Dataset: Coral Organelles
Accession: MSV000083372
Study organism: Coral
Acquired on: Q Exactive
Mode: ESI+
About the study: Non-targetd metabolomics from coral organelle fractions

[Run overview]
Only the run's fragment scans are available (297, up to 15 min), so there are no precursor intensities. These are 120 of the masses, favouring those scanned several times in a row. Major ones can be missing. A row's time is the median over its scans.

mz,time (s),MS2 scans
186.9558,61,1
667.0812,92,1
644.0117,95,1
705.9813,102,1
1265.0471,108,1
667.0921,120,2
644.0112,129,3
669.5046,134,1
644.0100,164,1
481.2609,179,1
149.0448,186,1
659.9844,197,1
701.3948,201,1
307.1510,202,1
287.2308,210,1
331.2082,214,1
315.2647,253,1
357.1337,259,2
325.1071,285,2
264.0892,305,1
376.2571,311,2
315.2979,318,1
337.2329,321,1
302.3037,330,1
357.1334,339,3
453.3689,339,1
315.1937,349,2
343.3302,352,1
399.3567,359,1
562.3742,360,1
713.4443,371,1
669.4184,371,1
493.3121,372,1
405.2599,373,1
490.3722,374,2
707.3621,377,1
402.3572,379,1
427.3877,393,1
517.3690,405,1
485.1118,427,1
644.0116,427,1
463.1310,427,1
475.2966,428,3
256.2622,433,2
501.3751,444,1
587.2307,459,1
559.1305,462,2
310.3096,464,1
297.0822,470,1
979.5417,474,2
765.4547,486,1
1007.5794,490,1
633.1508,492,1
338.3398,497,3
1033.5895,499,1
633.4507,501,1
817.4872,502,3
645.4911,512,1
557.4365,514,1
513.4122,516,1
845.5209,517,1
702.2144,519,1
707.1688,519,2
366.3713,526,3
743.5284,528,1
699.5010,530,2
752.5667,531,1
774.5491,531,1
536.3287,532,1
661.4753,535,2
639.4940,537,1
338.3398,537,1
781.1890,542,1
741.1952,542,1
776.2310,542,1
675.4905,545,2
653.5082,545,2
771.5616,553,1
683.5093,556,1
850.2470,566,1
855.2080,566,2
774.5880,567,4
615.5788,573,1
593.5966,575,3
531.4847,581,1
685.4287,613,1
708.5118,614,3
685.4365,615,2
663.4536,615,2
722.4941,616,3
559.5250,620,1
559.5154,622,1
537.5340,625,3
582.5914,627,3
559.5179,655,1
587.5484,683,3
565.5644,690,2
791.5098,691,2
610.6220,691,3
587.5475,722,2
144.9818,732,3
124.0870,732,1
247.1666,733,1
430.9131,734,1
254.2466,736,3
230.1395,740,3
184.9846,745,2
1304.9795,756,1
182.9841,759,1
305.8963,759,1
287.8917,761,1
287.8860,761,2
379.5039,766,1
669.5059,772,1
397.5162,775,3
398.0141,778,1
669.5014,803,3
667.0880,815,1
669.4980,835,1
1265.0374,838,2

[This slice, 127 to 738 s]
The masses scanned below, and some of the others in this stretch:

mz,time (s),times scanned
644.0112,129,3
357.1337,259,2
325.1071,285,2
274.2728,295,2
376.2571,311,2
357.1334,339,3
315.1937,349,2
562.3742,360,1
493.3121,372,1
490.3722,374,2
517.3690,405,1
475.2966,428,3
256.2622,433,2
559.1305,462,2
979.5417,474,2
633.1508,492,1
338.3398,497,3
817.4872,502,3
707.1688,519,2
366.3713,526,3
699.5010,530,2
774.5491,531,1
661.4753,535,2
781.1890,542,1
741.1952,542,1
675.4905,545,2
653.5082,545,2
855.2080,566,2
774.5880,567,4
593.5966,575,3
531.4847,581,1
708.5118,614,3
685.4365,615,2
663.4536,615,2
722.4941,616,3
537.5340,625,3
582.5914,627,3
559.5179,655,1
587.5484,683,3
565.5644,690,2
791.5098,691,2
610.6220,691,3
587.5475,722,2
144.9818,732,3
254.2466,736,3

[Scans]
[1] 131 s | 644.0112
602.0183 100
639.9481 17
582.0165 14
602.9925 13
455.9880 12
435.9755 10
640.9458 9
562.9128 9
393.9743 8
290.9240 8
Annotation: Likely inorganic or metal-containing ion.

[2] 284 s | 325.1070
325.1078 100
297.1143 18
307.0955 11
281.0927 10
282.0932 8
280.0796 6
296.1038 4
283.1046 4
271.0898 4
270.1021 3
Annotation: Tentative composition C19H17O5+. A better scan would help confirm this.

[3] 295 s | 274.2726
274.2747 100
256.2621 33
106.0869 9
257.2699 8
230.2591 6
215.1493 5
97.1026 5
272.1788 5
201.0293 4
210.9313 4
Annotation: Neutral losses: H2O to 256.2621.

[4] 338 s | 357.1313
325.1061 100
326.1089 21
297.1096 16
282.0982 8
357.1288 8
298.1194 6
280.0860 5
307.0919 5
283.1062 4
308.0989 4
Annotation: Neutral losses: CH4O to 325.1061, C2H4O2 to 297.1096.

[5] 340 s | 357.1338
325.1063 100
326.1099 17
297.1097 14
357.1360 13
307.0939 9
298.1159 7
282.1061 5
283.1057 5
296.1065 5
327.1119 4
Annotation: Tentative composition C20H21O6+. A better scan would help confirm this.
Assigned peaks:
325.1063: C19H17O5+

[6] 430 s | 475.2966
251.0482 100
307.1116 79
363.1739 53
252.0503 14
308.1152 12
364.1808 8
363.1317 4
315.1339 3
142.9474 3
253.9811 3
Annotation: Ion formula C28H44O4P+; adduct and structure open. A better scan would help confirm this.

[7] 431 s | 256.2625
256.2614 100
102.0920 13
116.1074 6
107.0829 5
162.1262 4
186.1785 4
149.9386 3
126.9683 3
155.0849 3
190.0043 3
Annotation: Small ions: 116.1074 C6H14NO+, 102.0920 C5H12NO+.

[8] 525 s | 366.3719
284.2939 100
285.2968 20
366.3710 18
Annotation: Tentatively N-cyclohexyloctadecanamide, CCCCCCCCCCCCCCCCCC(=O)NC1CCCCC1 or a related isomer (C24H47NO, [M+H]+).
Assigned peaks:
284.2939: C18H38NO+
366.3710: C24H48NO+ (precursor)

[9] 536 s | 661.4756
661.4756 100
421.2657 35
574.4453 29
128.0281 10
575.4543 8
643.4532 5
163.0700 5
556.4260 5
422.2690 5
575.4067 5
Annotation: Tentative composition C36H66N2NaO7+.

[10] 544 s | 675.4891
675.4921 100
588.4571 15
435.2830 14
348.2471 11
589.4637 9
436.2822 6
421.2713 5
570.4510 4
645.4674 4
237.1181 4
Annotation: Ion formula C37H68N2NaO7+; adduct and structure open. A better scan would help confirm this.

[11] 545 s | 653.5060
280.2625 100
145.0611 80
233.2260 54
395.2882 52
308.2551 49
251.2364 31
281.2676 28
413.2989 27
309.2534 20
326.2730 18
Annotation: Small ions: 145.0611 C5H9N2O3+.

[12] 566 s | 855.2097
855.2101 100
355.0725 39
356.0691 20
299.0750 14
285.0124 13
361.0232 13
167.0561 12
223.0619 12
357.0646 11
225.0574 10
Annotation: Tentative composition C42H40NaO18+. A better scan would help confirm this.
Assigned peaks:
167.0561: C5H11O6+
299.0750: C11H16NaO8+
356.0691: C22H12O5+•
357.0646: C9H18NaO13+
855.2101: C42H40NaO18+ (precursor)

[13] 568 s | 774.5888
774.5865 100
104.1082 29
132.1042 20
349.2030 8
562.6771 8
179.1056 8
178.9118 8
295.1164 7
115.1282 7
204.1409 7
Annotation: Tentative composition C46H80NO8+.

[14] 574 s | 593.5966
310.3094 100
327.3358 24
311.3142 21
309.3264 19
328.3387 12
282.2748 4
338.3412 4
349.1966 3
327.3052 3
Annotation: Tentative composition C38H77N2O2+. A better scan would help confirm this.

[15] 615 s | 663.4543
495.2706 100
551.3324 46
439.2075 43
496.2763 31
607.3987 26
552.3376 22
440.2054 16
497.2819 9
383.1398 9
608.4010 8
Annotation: Tentative composition C42H64O4P+. A better scan would help confirm this.

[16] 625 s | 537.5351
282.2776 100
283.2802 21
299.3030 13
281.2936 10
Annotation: Ion formula C34H69N2O2+; adduct and structure open. A better scan would help confirm this.

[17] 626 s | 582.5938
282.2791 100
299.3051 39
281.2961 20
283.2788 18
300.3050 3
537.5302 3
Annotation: Ion C36H76N3O2+, likely [M+NH4]+ of C36H72N2O2; structure open.
Assigned peaks:
281.2961: C18H37N2+
282.2791: C18H36NO+
299.3051: C18H39N2O+
Candidates for C36H72N2O2 [M+NH4]+, with the chance of each:
N-[2-(hexadecanoylamino)ethyl]octadecanamide, CCCCCCCCCCCCCCCCCC(=O)NCCNC(=O)CCCCCCCCCCCCCCC 48%
not listed 52%

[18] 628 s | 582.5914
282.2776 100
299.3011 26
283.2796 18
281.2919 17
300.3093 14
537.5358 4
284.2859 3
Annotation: Tentative composition C36H76N3O2+. A better scan would help confirm this.

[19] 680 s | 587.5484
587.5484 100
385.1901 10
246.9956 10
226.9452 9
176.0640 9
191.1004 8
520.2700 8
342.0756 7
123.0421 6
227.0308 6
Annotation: Tentative composition C36H72N2NaO2+. This ion alone may not settle the call.

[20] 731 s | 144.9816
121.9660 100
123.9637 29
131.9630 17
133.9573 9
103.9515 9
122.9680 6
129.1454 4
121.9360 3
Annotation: Likely inorganic or metal-containing ion.

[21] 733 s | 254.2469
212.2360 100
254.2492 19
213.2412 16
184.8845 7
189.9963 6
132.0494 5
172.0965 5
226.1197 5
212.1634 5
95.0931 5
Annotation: Tentative composition C16H32NO+. A better scan would help confirm this.

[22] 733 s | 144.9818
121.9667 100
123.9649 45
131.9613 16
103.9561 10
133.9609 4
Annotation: Likely inorganic or metal-containing ion.

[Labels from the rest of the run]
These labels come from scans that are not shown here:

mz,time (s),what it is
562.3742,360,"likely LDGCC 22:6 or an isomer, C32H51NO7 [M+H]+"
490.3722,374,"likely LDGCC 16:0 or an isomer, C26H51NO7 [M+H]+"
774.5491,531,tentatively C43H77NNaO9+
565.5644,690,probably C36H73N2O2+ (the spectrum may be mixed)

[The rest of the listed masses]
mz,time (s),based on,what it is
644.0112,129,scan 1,probably an inorganic or metal-containing ion
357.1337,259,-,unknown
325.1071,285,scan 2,tentatively C19H17O5+
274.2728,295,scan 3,unknown
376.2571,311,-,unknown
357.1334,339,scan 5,tentatively C20H21O6+
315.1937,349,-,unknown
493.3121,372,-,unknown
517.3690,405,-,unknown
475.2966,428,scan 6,probably C28H44O4P+
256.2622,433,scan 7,unknown
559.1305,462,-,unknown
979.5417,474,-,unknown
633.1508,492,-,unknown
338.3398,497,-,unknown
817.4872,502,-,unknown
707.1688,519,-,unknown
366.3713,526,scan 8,"tentatively N-cyclohexyloctadecanamide or an isomer, C24H47NO [M+H]+, usually a lab contaminant"
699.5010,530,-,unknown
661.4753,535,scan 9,tentatively C36H66N2NaO7+
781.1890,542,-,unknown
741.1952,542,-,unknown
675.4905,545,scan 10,probably C37H68N2NaO7+
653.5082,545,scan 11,unknown
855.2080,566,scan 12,tentatively C42H40NaO18+
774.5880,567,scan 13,tentatively C46H80NO8+
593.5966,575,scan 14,tentatively C38H77N2O2+
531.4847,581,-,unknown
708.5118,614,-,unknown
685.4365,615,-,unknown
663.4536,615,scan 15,tentatively C42H64O4P+
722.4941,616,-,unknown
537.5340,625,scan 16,probably C34H69N2O2+
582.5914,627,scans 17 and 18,probably C36H72N2O2 [M+NH4]+
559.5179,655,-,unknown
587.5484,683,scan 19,tentatively C36H72N2NaO2+
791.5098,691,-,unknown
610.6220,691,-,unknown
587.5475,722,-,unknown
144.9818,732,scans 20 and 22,probably an inorganic or metal-containing ion
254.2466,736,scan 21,tentatively C16H32NO+